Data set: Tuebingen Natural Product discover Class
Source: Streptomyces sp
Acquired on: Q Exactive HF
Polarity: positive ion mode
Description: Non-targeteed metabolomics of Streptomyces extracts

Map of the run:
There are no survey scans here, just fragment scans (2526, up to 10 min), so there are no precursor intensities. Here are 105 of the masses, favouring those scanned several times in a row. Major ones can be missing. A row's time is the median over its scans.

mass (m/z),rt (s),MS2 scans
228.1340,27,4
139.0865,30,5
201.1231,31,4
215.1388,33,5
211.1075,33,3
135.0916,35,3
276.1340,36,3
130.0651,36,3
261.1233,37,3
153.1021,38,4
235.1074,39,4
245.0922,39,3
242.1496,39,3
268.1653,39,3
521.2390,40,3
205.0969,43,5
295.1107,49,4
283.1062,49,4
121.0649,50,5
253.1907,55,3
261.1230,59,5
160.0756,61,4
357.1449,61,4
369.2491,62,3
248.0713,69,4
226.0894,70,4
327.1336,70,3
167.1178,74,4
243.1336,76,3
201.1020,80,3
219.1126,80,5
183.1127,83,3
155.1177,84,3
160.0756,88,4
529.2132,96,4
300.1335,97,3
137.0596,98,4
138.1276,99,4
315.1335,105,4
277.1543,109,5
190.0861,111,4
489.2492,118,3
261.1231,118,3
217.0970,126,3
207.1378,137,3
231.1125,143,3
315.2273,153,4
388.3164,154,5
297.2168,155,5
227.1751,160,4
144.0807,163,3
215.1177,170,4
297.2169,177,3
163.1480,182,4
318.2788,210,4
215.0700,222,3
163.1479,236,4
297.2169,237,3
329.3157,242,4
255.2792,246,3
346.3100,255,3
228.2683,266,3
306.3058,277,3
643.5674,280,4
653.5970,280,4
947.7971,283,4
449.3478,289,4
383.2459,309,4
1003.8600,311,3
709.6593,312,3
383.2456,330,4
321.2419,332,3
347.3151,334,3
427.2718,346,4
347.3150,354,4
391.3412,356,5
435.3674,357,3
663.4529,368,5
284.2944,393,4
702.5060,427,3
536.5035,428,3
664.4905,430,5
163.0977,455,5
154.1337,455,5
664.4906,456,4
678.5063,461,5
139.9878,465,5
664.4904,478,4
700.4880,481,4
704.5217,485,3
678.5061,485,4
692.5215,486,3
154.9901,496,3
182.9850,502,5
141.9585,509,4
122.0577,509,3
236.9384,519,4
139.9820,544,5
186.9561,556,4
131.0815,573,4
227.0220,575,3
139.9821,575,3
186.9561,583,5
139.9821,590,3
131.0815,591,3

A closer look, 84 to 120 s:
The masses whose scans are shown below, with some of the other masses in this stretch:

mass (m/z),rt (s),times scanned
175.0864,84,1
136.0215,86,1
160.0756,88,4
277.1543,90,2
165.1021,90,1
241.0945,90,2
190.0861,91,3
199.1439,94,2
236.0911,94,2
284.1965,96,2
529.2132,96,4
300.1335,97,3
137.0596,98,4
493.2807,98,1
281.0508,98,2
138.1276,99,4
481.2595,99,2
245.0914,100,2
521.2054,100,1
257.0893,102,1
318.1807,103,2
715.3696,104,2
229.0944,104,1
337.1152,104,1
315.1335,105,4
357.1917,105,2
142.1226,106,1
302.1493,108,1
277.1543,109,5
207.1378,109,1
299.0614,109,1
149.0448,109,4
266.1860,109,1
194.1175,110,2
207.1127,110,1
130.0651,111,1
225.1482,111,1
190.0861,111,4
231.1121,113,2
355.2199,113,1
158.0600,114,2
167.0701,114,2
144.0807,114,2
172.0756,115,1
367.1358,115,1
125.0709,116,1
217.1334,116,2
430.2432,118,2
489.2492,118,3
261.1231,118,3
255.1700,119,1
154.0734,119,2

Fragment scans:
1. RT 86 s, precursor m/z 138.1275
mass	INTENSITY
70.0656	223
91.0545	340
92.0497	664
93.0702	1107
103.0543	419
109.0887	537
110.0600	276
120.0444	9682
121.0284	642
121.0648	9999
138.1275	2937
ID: Precursor loses C2H7N to 93.0702. Tentative composition C9H16N+. Possibly formed in the source. Some main peaks are unassigned, so the spectrum may be mixed.

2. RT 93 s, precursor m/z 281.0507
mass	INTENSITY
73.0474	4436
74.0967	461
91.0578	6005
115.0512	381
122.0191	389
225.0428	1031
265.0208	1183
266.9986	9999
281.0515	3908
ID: Reads as siloxane background ion. Confidence 0.95.

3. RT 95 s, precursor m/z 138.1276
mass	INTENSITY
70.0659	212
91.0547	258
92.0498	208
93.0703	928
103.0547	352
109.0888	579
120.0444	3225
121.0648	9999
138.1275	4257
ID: Tentative composition C9H16N+. Possibly formed in the source. Some main peaks are unassigned, so the spectrum may be mixed.

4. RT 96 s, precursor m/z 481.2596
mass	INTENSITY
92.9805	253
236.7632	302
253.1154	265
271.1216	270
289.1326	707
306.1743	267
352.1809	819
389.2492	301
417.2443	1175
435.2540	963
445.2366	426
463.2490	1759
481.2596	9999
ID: Precursor loses H2O to 463.2490, CH2O2 to 435.2540, CH2O2 + H2O to 417.2443.

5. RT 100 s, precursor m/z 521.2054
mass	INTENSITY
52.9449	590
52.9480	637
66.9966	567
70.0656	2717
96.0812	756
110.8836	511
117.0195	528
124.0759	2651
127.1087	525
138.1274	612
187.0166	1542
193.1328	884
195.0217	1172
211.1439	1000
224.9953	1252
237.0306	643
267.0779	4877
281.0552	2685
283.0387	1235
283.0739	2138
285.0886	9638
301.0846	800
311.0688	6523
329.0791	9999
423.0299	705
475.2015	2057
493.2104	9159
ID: Precursor loses CO to 493.2104, CH2O2 to 475.2015. Fragments with one fitting formula: 138.1274 C9H16N+, 124.0759 C7H10NO+, 96.0812 C6H10N+, 70.0656 C4H8N+. Often a marker: 70.0656 (proline immonium); isomers are possible.

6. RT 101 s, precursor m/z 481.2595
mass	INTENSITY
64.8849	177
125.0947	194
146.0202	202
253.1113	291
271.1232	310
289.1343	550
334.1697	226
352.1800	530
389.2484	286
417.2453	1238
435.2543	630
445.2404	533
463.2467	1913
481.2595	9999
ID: Precursor loses CH2O2 to 435.2543, CH2O2 + H2O to 417.2453.

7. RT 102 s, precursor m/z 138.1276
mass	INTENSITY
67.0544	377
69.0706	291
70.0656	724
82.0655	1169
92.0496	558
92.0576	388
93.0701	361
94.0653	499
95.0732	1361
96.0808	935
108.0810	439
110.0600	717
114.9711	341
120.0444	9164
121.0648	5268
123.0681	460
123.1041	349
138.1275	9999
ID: Precursor loses C3H6 to 96.0808, C4H8 to 82.0655. The ion is C9H16N+. Possibly formed in the source.

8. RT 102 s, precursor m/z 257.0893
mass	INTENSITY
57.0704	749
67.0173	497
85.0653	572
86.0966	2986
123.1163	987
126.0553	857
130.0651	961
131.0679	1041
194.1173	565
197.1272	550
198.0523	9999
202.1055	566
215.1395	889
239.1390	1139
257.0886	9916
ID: Fragments with one fitting formula: 130.0651 C9H8N+, 126.0553 C6H8NO2+, 86.0966 C5H12N+, 85.0653 C5H9O+. Often a marker: 86.0966 (leucine or isoleucine immonium); isomers are possible.

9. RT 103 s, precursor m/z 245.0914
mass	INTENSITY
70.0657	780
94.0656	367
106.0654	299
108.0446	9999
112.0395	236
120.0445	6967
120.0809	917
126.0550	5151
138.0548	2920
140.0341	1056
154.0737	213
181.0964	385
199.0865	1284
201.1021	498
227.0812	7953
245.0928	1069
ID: C13H13N2O3+; most likely C13H12N2O3 as [M+H]+. No structure assigned. Confidence 0.81.

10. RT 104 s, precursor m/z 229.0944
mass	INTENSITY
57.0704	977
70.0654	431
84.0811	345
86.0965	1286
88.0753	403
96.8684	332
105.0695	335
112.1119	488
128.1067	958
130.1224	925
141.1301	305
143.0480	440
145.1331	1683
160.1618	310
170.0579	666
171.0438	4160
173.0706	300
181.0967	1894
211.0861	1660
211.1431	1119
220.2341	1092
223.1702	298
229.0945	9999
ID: The ion is C11H14N2NaO2+. Another ion of the same compound would help confirm this.

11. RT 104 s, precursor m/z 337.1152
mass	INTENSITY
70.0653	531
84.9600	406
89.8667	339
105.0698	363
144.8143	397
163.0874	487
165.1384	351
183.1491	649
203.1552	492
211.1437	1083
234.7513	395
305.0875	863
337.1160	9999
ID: The ion is C17H18N2NaO4+. Another ion of the same compound would help confirm this.

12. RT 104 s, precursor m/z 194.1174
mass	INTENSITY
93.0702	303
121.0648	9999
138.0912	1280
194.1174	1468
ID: C11H16NO2+; most likely C11H15NO2 as [M+H]+. No structure assigned. Confidence 0.97.
Chance of each structure for C11H15NO2 [M+H]+:
N-[2-(4-hydroxyphenyl)ethyl]propanamide, CCC(=O)NCCc1ccc(O)cc1 (0.48)
something else (0.52)

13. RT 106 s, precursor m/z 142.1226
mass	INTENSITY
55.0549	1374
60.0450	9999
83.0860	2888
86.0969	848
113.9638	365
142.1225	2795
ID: C8H16NO+; most likely C8H15NO as [M+H]+. No structure assigned. Confidence 0.91.
Chance of each structure for C8H15NO [M+H]+:
N-Cyclohexylacetamide, CC(=O)NC1CCCCC1 (0.47)
something else (0.53)

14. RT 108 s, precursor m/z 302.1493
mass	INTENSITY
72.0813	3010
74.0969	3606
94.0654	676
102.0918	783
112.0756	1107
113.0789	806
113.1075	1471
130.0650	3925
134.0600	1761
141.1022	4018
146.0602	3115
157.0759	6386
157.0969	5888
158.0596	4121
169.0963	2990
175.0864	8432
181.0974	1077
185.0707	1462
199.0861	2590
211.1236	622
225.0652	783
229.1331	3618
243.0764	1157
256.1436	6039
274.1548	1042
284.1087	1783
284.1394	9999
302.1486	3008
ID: Precursor loses H2O to 284.1394, CO to 274.1548, CH2O2 to 256.1436, C3H9N to 243.0764. [M+H]+ of C16H19N3O3; a weak lead is CC(C)C1NC(=O)C2CC3(O)c4ccccc4NC3N2C1=O or something close to it. Confidence 0.51.
Chance of each structure for C16H19N3O3 [M+H]+:
CC(C)C1NC(=O)C2CC3(O)c4ccccc4NC3N2C1=O (0.47)
something else (0.53)

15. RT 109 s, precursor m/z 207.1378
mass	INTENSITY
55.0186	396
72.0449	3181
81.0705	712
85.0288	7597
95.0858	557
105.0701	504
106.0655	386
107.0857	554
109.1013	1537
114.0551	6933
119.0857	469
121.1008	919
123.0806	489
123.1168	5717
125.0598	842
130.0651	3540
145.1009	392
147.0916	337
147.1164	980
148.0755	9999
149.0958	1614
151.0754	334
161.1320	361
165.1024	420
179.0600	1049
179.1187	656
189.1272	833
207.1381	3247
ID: The ion is C13H19O2+. Some main peaks are unassigned, so the spectrum may be mixed.

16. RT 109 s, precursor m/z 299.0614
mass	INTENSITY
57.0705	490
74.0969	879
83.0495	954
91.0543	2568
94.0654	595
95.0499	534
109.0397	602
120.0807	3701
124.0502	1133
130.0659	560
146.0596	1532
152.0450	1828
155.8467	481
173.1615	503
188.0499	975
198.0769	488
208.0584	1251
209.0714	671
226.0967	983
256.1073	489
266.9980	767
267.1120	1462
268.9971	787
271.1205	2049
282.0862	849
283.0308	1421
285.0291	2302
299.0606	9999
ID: Fragments with one fitting formula: 124.0502 C5H6N3O+, 109.0397 C5H5N2O+, 91.0543 C7H7+, 83.0495 C5H7O+, 74.0969 C4H12N+. Often a marker: 91.0543 (benzyl or tropylium); isomers are possible.

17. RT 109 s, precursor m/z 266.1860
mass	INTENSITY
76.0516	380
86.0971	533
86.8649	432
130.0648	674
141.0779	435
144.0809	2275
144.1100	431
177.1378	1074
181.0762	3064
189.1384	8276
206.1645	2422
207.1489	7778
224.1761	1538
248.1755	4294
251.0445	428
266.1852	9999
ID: C14H24N3O2+; most likely C14H23N3O2 as [M+H]+. No structure assigned. Confidence 0.71.
Chance of each structure for C14H23N3O2 [M+H]+:
Streptopyrazinone B, CC(=O)NCCCCc1cnc(CC(C)C)c(=O)[nH]1 (0.06)
CC(=O)NCC1C2CNCC(C2)C2CCCC(=O)N21 (0.04)
Streptopyrazinone C, CCC(C)c1ncc(CCCCNC(C)=O)[nH]c1=O (0.03)
something else (0.87)

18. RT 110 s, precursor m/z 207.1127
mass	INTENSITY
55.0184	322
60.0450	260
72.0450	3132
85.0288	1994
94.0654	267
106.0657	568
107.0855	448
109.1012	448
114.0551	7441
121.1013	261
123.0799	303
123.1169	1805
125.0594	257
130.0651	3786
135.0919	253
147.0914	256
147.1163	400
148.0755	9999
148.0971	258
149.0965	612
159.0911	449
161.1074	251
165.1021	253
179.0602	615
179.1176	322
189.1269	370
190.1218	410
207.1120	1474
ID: The ion is C11H15N2O2+. Possibly formed in the source. Confidence 1.00.

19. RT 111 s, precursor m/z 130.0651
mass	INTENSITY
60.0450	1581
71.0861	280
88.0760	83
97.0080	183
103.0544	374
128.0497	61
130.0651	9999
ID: Precursor loses HCN to 103.0544. The ion is C9H8N+. Possibly formed in the source.

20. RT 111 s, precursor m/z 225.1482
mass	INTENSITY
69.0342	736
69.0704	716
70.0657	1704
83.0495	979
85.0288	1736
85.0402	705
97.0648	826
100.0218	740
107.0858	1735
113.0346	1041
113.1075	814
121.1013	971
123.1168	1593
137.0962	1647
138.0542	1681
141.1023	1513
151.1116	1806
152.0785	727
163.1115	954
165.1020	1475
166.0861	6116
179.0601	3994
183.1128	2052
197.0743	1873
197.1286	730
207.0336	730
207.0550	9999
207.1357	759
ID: Fragments with one fitting formula: 151.1116 C10H15O+, 137.0962 C9H13O+, 123.1168 C9H15+, 107.0858 C8H11+, 85.0288 C4H5O2+.

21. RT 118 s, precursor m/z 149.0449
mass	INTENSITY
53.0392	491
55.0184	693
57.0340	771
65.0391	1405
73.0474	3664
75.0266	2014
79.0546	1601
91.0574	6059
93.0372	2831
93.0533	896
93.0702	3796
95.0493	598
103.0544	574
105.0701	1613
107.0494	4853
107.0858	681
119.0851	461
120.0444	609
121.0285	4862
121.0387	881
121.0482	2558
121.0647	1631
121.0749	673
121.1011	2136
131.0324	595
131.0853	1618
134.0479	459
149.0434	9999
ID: Fragments with one fitting formula: 95.0493 C6H7O+, 79.0546 C6H7+, 57.0340 C3H5O+.

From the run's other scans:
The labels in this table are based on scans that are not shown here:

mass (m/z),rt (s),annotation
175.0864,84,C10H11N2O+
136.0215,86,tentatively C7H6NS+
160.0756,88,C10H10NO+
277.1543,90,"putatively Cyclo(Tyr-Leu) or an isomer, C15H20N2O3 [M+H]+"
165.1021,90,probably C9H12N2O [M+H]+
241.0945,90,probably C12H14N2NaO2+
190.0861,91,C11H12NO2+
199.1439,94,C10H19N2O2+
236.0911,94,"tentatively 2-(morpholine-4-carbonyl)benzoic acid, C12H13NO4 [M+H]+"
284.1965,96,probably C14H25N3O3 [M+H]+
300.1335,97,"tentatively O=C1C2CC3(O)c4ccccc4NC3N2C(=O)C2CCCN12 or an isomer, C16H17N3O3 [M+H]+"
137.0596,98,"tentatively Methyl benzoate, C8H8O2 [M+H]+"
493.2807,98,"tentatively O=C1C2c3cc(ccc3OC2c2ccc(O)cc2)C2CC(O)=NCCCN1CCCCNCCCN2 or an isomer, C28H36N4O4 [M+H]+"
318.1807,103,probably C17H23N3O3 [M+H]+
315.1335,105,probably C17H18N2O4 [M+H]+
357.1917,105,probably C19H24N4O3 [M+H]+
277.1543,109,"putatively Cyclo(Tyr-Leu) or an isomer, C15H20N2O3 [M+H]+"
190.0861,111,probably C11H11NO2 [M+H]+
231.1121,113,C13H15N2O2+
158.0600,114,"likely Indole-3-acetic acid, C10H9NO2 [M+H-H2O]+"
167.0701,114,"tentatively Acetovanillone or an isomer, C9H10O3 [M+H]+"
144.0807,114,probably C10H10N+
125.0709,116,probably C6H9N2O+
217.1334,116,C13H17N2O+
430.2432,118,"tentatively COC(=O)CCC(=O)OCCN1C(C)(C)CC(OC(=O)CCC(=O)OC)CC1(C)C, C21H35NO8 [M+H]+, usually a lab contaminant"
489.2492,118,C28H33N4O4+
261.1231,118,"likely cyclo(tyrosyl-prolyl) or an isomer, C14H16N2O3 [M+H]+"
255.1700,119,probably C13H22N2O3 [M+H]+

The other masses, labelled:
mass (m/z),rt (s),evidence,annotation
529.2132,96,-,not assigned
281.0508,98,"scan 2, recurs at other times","probably a siloxane background ion (perhaps background, or a peak's tail)"
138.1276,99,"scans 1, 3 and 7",tentatively C9H16N+ (the spectrum may be mixed)
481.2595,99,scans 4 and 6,not assigned
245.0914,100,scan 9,probably C13H12N2O3 [M+H]+
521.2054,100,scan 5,not assigned
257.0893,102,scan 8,not assigned
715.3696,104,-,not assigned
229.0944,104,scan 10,probably C11H14N2NaO2+
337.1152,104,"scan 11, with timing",probably [M+Na]+ of the molecule that gives 315.1335 (C17H18N2O4)
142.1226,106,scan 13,probably C8H15NO [M+H]+
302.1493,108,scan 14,"tentatively CC(C)C1NC(=O)C2CC3(O)c4ccccc4NC3N2C1=O or an isomer, C16H19N3O3 [M+H]+"
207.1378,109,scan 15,probably C13H19O2+ (the spectrum may be mixed)
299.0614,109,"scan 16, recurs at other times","not assigned (perhaps background, or a peak's tail)"
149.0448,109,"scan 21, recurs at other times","not assigned (perhaps background, or a peak's tail)"
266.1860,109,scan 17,probably C14H23N3O2 [M+H]+
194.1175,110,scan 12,probably C11H15NO2 [M+H]+
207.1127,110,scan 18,C11H15N2O2+
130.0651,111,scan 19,probably C9H8N+
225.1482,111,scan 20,not assigned
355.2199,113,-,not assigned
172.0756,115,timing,probably [M+H-H2O]+ of the molecule that gives 190.0861 (C11H11NO2)
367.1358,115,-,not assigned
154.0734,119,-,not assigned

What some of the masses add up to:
- At 105 s, 2 masses probably come from one molecule, C17H18N2O4: 315.1335 [M+H]+ and 337.1152 [M+Na]+.
- At 111 s, 2 masses probably come from one molecule, C11H11NO2: 190.0861 [M+H]+ and 172.0756 [M+H-H2O]+.